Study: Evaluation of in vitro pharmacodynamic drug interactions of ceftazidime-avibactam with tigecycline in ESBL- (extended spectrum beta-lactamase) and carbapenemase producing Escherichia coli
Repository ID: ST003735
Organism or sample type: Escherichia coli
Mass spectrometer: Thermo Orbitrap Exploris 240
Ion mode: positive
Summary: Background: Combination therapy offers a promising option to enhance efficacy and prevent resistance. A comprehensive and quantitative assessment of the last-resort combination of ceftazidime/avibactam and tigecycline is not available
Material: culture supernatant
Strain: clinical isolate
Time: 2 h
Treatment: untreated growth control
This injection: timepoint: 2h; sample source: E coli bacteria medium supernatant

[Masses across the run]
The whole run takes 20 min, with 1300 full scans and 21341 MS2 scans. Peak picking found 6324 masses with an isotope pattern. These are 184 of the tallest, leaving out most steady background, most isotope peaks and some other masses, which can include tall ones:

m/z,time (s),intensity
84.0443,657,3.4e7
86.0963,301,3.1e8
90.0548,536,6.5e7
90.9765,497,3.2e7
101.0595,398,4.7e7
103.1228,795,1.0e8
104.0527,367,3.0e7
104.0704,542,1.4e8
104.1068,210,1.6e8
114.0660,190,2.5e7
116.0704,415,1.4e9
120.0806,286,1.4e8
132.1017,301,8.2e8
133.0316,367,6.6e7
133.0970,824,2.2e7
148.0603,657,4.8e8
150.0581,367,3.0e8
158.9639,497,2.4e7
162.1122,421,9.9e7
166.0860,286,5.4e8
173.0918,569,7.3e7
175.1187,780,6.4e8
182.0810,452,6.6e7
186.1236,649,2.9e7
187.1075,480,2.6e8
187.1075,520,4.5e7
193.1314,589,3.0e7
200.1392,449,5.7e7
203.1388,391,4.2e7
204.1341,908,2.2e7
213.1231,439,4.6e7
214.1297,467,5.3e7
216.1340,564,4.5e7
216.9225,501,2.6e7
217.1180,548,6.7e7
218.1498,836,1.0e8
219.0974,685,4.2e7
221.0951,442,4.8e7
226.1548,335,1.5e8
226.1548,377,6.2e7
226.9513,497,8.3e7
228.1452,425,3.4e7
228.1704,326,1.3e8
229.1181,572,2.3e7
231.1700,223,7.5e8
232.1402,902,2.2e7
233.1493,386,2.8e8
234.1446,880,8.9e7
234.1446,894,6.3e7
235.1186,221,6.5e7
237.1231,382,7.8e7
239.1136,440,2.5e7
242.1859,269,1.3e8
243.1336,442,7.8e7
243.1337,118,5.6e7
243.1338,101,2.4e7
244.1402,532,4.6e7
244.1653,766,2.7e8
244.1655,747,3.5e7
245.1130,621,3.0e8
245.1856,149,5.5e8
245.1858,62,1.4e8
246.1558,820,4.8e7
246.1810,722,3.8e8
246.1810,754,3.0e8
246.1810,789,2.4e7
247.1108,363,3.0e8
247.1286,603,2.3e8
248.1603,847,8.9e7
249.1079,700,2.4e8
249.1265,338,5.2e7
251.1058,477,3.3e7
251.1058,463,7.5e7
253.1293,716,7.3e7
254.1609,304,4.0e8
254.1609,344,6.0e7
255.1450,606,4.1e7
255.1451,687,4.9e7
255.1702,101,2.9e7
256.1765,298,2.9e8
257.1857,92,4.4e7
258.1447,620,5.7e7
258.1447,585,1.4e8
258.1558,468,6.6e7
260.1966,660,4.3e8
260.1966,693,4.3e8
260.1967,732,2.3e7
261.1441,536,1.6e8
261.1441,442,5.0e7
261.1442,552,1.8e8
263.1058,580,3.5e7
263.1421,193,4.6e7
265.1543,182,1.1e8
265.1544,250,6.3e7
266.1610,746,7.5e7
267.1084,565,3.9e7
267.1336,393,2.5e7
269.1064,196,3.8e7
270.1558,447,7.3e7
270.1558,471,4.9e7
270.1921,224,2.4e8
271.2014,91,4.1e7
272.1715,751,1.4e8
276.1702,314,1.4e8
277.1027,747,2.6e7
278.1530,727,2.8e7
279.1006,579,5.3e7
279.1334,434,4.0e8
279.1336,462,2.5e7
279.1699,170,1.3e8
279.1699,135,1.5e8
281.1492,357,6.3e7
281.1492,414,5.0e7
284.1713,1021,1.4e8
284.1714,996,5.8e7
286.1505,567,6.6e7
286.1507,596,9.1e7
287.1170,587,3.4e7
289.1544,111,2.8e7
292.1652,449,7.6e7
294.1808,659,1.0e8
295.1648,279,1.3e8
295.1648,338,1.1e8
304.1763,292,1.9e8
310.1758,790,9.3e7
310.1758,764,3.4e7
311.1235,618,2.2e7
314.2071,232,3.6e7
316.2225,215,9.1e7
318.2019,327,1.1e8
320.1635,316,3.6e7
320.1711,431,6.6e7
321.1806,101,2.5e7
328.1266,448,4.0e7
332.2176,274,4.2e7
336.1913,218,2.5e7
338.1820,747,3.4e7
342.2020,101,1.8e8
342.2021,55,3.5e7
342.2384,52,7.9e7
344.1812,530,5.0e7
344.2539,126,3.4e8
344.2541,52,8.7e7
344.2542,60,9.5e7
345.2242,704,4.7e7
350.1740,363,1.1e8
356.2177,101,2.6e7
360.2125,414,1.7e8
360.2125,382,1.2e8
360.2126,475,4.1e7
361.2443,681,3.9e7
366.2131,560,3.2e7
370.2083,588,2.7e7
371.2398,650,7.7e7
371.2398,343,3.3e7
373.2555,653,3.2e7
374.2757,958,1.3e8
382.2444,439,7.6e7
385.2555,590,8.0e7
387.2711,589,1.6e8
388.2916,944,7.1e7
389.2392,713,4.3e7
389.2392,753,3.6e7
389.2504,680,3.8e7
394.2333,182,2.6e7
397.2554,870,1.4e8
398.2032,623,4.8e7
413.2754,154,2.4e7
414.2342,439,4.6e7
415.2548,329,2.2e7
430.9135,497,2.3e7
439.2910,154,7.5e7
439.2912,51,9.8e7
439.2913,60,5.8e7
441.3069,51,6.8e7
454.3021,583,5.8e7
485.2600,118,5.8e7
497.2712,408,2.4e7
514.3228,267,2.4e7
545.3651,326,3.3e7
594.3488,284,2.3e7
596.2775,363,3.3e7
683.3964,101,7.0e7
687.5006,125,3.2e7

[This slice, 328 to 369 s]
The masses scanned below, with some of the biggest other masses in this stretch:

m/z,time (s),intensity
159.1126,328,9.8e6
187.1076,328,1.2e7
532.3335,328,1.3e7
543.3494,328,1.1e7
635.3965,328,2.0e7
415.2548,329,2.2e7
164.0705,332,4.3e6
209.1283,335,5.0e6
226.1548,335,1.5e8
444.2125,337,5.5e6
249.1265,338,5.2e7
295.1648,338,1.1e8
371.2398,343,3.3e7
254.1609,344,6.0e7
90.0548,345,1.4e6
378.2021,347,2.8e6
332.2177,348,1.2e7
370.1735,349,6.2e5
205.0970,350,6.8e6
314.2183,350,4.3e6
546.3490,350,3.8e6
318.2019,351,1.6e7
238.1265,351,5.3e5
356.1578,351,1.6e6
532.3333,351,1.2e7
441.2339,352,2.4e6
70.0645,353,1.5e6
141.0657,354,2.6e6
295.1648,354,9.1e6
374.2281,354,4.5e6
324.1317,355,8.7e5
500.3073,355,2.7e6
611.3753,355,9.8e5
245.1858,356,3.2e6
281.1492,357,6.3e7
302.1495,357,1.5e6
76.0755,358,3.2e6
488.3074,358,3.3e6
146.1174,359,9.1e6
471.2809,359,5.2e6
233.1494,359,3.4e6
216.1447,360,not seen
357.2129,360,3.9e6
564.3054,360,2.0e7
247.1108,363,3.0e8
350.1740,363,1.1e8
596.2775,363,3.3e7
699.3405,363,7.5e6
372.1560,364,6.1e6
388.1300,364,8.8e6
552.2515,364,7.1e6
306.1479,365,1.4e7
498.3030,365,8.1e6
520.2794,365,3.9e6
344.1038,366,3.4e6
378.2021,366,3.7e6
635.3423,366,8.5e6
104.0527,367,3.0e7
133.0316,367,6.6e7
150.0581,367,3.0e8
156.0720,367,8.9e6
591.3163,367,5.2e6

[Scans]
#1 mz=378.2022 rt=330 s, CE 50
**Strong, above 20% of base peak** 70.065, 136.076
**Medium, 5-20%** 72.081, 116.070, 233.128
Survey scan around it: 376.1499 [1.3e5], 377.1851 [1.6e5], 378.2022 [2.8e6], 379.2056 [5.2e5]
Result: [M+H]+ of C19H27N3O5; a weak lead is Pro-Tyr-Val, CC(C)C(NC(=O)C(Cc1ccc(O)cc1)NC(=O)C1CCCN1)C(=O)O or something close to it.
Possible structures for C19H27N3O5 [M+H]+ (probability):
Pro-Tyr-Val, CC(C)C(NC(=O)C(Cc1ccc(O)cc1)NC(=O)C1CCCN1)C(=O)O: 20%
Val-Tyr-Pro, CC(C)C(N)C(=O)NC(Cc1ccc(O)cc1)C(=O)N1CCCC1C(=O)O: 7%
Tyr-Val-Pro, CC(C)C(NC(=O)C(N)Cc1ccc(O)cc1)C(=O)N1CCCC1C(=O)O: 6%
not listed: 67%
Peak formulas, by exact mass:
70.065: C4H8N+
72.081: C4H10N+
116.070: C5H10NO2+
136.076: C8H10NO+
233.128: C13H17N2O2+

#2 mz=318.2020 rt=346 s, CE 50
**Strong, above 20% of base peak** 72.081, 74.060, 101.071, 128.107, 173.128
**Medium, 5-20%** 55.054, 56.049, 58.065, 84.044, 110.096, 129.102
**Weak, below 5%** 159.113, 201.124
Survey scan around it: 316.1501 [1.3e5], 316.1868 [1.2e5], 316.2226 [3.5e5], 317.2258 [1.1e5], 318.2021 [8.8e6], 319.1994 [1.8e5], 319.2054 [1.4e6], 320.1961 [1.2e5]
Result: [M+H]+ of C14H27N3O5; a weak lead is Thr-Val-Val, CC(C)C(NC(=O)C(NC(=O)C(N)C(C)O)C(C)C)C(=O)O or something close to it. Class: Polypeptides.
Peak formulas, by exact mass:
55.054: C4H7+
56.049: C3H6N+
58.065: C3H8N+
72.081: C4H10N+
74.060: C3H8NO+
84.044: C4H6NO+
101.071: C4H9N2O+
110.096: C7H12N+
128.107: C7H14NO+
129.102: C6H13N2O+
159.113: C7H15N2O2+
173.128: C8H17N2O2+
201.124: C9H17N2O3+

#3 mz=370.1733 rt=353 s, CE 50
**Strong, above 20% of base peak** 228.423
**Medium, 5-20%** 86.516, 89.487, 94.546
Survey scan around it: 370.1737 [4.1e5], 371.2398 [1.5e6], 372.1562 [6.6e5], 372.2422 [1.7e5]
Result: The ion is C15H29KN3O5+. Another ion of the same compound would help confirm this. Some main peaks are unassigned, so the spectrum may be mixed.

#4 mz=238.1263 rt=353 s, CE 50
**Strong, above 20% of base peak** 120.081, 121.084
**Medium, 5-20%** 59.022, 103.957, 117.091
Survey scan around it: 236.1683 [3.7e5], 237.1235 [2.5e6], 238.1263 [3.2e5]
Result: The ion is C12H17N2O3+. The selected precursor is its M+1 isotope peak.

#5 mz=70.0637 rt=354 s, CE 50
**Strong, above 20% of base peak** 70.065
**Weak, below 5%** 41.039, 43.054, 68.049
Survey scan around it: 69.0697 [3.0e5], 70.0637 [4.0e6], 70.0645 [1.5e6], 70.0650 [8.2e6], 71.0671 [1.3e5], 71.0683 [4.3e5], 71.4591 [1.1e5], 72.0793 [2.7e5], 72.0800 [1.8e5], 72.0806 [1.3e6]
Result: Ion formula probably C4H8N+.
Peak formulas, by exact mass:
41.039: C3H5+
43.054: C3H7+
70.065: precursor

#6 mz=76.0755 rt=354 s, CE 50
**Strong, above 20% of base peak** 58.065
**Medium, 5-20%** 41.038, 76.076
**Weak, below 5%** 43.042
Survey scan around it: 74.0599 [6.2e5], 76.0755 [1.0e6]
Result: [M+H]+ of C3H9NO, probably 1-Amino-2-propanol, CC(O)CN. Class: Organonitrogen compounds.
Possible structures for C3H9NO [M+H]+ (probability):
1-Amino-2-propanol, CC(O)CN: 71%
Alaninol, CC(N)CO: 3%
not listed: 26%
Peak formulas, by exact mass:
41.038: C3H5+
58.065: C3H8N+
76.076: precursor

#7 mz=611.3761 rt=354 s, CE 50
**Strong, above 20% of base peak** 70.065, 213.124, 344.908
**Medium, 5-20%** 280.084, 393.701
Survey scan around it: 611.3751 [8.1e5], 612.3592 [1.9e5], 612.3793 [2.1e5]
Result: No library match. No confident formula. Low-mass fragments fit 70.065 C4H8N+.

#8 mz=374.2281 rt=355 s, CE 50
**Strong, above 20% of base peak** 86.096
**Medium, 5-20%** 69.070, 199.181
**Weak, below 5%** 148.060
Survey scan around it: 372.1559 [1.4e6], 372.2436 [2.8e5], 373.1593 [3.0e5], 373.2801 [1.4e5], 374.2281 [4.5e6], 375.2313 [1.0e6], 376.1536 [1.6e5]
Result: [M+H]+ of C17H31N3O6; a weak lead is Ile-Ile-Glu, CCC(C)C(N)C(=O)NC(C(=O)NC(CCC(=O)O)C(=O)O)C(C)CC or something close to it.
Possible structures for C17H31N3O6 [M+H]+ (probability):
Ile-Ile-Glu, CCC(C)C(N)C(=O)NC(C(=O)NC(CCC(=O)O)C(=O)O)C(C)CC: 16%
Leu-Leu-Glu, CC(C)CC(N)C(=O)NC(CC(C)C)C(=O)NC(CCC(=O)O)C(=O)O: 10%
Ile-Leu-Glu, CCC(C)C(N)C(=O)NC(CC(C)C)C(=O)NC(CCC(=O)O)C(=O)O: 7%
Leu-Ile-Glu, CCC(C)C(NC(=O)C(N)CC(C)C)C(=O)NC(CCC(=O)O)C(=O)O: 5%
not listed: 62%
Peak formulas, by exact mass:
69.070: C5H9+
86.096: C5H12N+
148.060: C5H10NO4+
199.181: C11H23N2O+

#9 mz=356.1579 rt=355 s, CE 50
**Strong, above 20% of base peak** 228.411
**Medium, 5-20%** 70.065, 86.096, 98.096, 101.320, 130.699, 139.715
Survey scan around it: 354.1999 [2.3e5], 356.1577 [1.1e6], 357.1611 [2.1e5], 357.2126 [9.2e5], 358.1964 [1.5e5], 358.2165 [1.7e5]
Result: Elutes with scan 2, and together they fit one molecule, C14H27N3O5, as [M+H]+ there and [M+K]+ here. So this ion is probably C14H27KN3O5+.

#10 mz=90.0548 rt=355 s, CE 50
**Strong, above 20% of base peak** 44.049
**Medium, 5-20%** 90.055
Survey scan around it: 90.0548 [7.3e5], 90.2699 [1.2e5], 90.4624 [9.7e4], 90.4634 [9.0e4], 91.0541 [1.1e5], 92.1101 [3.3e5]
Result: The ion is C3H8NO2+. A better scan would help confirm this.
Possible structures for C3H7NO2 [M+H]+ (probability):
Alanine, CC(N)C(=O)O: 9%
Sarcosine, CNCC(=O)O: 3%
not listed: 88%
Peak formulas, by exact mass:
44.049: C2H6N+
90.055: precursor

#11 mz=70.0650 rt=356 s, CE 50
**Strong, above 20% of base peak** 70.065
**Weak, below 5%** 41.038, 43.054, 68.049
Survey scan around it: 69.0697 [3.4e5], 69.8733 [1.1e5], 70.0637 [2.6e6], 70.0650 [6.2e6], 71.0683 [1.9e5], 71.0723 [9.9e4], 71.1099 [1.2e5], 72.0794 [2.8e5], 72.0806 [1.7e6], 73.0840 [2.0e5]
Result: The ion is C4H8N+. May be an in-source fragment.
Peak formulas, by exact mass:
41.038: C3H5+
43.054: C3H7+
70.065: precursor

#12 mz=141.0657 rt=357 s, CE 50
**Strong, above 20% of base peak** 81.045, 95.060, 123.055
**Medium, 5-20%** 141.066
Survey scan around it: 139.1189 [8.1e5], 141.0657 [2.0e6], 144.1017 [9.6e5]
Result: Tentatively imidazole propionate, O=C(O)CCc1c[nH]cn1 (C6H8N2O2, [M+H]+). Class: Azoles.
Possible structures for C6H8N2O2 [M+H]+ (probability):
imidazole propionate, O=C(O)CCc1c[nH]cn1: 53%
2-(1,2-dihydropyrazin-2-yl)acetic acid, O=C(O)CC1C=NC=CN1: 5%
not listed: 42%
Peak formulas, by exact mass:
81.045: C4H5N2+
95.060: C5H7N2+
123.055: C6H7N2O+
141.066: precursor

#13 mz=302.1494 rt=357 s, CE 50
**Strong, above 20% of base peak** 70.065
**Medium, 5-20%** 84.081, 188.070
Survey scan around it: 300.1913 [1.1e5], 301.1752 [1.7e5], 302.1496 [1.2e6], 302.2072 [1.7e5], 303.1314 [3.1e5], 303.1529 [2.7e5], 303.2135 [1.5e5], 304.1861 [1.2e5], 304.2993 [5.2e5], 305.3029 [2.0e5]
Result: [M+H]+ of C16H19N3O3; probably prolyltryptophan, O=C(O)C(Cc1c[nH]c2ccccc12)NC(=O)C1CCCN1 or a near isomer. Class: Carboxylic acids and derivatives.
Peak formulas, by exact mass:
70.065: C4H8N+
84.081: C5H10N+
188.070: C11H10NO2+

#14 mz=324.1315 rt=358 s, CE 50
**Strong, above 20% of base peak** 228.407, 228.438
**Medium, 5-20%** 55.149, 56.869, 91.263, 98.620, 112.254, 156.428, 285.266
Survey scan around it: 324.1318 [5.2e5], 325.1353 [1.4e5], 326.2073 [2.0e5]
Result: The ion is C16H19N3NaO3+. Another ion of the same compound would help confirm this. Some main peaks are unassigned, so the spectrum may be mixed.

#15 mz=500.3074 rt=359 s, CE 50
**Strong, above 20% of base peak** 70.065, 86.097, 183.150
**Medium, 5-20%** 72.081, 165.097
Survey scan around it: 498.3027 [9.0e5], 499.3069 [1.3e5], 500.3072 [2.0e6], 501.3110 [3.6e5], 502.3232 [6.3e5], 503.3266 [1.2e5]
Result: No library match. No confident formula. Low-mass fragments fit 86.097 C5H12N+, 72.081 C4H10N+, 70.065 C4H8N+.

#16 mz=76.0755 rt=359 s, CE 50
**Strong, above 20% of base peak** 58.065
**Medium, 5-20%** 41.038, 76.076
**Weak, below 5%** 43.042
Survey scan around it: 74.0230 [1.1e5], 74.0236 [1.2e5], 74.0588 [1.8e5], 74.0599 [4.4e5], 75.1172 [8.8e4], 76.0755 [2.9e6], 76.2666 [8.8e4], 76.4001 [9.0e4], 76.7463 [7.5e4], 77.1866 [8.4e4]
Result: [M+H]+ of C3H9NO, probably 1-Amino-2-propanol, CC(O)CN. Class: Organonitrogen compounds.
Possible structures for C3H9NO [M+H]+ (probability):
1-Amino-2-propanol, CC(O)CN: 71%
Alaninol, CC(N)CO: 3%
not listed: 26%
Peak formulas, by exact mass:
41.038: C3H5+
58.065: C3H8N+
76.076: precursor

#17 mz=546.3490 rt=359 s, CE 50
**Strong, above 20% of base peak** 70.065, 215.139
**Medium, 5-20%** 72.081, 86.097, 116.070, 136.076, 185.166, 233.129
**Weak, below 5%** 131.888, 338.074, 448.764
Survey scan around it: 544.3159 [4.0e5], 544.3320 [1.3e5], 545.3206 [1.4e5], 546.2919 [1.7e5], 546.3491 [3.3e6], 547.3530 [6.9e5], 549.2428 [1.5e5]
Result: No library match. No confident formula. Low-mass fragments fit 136.076 C8H10NO+, 116.070 C5H10NO2+, 86.097 C5H12N+, 72.081 C4H10N+, 70.065 C4H8N+.

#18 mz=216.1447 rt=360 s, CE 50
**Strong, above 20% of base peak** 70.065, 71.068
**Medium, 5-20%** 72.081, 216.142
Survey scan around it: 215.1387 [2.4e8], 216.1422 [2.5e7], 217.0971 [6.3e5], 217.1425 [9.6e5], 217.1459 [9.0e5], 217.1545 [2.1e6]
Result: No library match. No confident formula.

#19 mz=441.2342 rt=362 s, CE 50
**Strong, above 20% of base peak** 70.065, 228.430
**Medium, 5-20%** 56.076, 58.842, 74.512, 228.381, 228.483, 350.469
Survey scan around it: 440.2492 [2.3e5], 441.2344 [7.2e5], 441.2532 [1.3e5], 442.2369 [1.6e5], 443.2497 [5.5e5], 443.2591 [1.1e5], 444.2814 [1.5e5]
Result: Ion C20H33N4O7+, likely [M+H]+ of C20H32N4O7; structure open. Class: Polypeptides. A better scan would help confirm this.
Possible structures for C20H32N4O7 [M+H]+ (probability):
CC(C)C(NC(=O)C1CCCN1)C(=O)N1CCCC1C(=O)NC(CCC(=O)O)C(=O)O (in silico): 15%
CC(C)C(N)C(=O)N1CCCC1C(=O)N1CCCC1C(=O)NC(CCC(=O)O)C(=O)O (in silico): 3%
not listed: 82%
Peak formulas, by exact mass:
70.065: C4H8N+

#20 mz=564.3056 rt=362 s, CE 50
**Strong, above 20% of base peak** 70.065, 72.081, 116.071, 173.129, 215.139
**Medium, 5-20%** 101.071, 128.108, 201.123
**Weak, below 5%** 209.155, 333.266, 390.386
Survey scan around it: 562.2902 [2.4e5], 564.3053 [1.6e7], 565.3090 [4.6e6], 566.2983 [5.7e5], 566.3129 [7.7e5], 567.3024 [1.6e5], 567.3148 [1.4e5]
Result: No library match. Candidate ion formulas, none certain: C32H42N3O6+ 0.13. Low-mass fragments fit 173.129 C8H17N2O2+, 116.071 C5H10NO2+, 101.071 C4H9N2O+, 72.081 C4H10N+, 70.065 C4H8N+.

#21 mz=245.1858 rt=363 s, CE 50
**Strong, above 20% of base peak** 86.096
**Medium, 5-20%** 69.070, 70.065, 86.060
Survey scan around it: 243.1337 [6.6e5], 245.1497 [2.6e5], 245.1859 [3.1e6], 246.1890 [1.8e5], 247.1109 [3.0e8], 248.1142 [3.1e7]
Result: [M+H]+ of C12H24N2O3; a weak lead is H-Leu-Ile-OH, CCC(C)C(NC(=O)C(N)CC(C)C)C(=O)O or something close to it. Class: Carboxylic acids and derivatives.
Peak formulas, by exact mass:
69.070: C5H9+
70.065: C4H8N+
86.060: C4H8NO+
86.096: C5H12N+

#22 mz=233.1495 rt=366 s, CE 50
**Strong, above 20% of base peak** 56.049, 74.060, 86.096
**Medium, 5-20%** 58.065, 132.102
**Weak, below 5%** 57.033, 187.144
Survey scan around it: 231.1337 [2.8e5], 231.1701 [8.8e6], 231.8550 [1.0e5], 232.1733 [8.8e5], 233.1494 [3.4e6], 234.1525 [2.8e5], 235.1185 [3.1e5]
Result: Ion C10H21N2O4+, likely [M+H]+ of C10H20N2O4; structure open. Class: Carboxylic acids and derivatives.
Peak formulas, by exact mass:
56.049: C3H6N+
57.033: C3H5O+
58.065: C3H8N+
74.060: C3H8NO+
86.096: C5H12N+
132.102: C6H14NO2+
187.144: C9H19N2O2+

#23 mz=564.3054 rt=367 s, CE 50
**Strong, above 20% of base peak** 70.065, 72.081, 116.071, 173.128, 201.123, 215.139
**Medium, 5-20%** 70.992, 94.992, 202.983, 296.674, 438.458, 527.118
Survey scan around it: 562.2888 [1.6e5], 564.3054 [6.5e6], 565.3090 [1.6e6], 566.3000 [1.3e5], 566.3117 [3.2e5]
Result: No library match. No confident formula. Low-mass fragments fit 173.128 C8H17N2O2+, 116.071 C5H10NO2+, 72.081 C4H10N+, 70.065 C4H8N+.

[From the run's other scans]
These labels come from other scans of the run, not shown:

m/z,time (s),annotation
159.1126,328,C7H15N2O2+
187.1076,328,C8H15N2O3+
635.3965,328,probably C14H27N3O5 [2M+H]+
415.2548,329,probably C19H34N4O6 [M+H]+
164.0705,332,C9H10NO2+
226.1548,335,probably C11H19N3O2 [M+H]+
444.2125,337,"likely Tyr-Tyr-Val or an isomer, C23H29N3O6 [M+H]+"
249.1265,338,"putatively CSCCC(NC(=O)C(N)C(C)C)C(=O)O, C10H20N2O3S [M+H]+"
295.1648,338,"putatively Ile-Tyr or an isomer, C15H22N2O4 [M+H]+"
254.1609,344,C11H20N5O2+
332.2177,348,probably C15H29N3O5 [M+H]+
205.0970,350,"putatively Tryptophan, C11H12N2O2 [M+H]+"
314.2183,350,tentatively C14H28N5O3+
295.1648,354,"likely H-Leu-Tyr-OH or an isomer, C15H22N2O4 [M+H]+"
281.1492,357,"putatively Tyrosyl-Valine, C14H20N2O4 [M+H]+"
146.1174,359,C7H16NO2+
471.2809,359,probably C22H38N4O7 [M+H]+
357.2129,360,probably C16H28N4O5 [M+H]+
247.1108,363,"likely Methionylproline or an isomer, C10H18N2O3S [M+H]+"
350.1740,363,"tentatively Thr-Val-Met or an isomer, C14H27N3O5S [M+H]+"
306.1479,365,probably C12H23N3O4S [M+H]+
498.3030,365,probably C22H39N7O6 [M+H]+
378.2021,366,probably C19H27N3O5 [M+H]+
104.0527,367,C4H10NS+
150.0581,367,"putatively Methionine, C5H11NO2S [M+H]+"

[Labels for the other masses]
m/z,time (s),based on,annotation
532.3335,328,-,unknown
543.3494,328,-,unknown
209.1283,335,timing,probably [M+H-NH3]+ of the molecule that gives 226.1548 (C11H19N3O2)
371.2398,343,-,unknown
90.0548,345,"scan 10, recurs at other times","probably C3H8NO2+ (perhaps background, or a peak's tail)"
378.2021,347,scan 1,"tentatively Pro-Tyr-Val or an isomer, C19H27N3O5 [M+H]+"
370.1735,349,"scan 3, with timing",probably [M+K]+ of the molecule that gives 332.2177 (C15H29N3O5)
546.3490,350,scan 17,unknown
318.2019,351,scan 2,"tentatively Thr-Val-Val or an isomer, C14H27N3O5 [M+H]+"
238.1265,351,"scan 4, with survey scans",probably an isotope peak of 237.1233
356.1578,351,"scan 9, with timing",probably [M+K]+ of the molecule that gives 318.2019 (tentatively Thr-Val-Val or an isomer)
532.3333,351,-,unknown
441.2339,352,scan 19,probably C20H32N4O7 [M+H]+
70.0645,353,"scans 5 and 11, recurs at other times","tentatively C4H8N+ (perhaps background, or a peak's tail)"
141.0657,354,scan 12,"tentatively imidazole propionate, C6H8N2O2 [M+H]+"
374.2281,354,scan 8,"tentatively Ile-Ile-Glu or an isomer, C17H31N3O6 [M+H]+"
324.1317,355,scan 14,probably C16H19N3NaO3+ (the spectrum may be mixed)
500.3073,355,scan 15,unknown
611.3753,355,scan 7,unknown
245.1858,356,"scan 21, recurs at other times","tentatively H-Leu-Ile-OH or an isomer, C12H24N2O3 [M+H]+ (perhaps background, or a peak's tail)"
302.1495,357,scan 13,"likely prolyltryptophan or an isomer, C16H19N3O3 [M+H]+"
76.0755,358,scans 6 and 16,"likely 1-Amino-2-propanol, C3H9NO [M+H]+"
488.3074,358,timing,probably [M+NH4]+ of the molecule that gives 471.2809 (C22H38N4O7)
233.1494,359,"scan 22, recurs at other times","probably C10H20N2O4 [M+H]+ (perhaps background, or a peak's tail)"
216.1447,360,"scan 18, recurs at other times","unknown (perhaps background, or a peak's tail)"
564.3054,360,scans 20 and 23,unknown
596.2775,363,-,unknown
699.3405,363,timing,probably [2M+H]+ of the molecule that gives 350.1740 (tentatively Thr-Val-Met or an isomer)
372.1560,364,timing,probably [M+Na]+ of the molecule that gives 350.1740 (tentatively Thr-Val-Met or an isomer)
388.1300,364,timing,probably [M+K]+ of the molecule that gives 350.1740 (tentatively Thr-Val-Met or an isomer)
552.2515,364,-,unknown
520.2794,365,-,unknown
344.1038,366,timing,probably [M+K]+ of the molecule that gives 306.1479 (C12H23N3O4S)
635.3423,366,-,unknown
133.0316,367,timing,probably [M+H-NH3]+ of the molecule that gives 150.0581 (putatively Methionine)
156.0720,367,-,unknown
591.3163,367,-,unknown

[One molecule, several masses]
- At 335 s, 2 masses probably come from one molecule, C11H19N3O2: 226.1548 [M+H]+ and 209.1283 [M+H-NH3]+.
- At 348 s, 2 masses probably come from one molecule, C15H29N3O5: 332.2177 [M+H]+ and 370.1735 [M+K]+.
- At 351 s, 2 masses probably come from one molecule, tentatively Thr-Val-Val or an isomer (C14H27N3O5): 318.2019 [M+H]+ and 356.1578 [M+K]+.
- At 359 s, 2 masses probably come from one molecule, C22H38N4O7: 471.2809 [M+H]+ and 488.3074 [M+NH4]+.
- At 363 s, 4 masses probably come from one molecule, tentatively Thr-Val-Met or an isomer (C14H27N3O5S): 350.1740 [M+H]+, 372.1560 [M+Na]+, 388.1300 [M+K]+ and 699.3405 [2M+H]+.
- At 365 s, 2 masses probably come from one molecule, C12H23N3O4S: 306.1479 [M+H]+ and 344.1038 [M+K]+.
- At 367 s, 2 masses probably come from one molecule, putatively Methionine (C5H11NO2S): 150.0581 [M+H]+ and 133.0316 [M+H-NH3]+.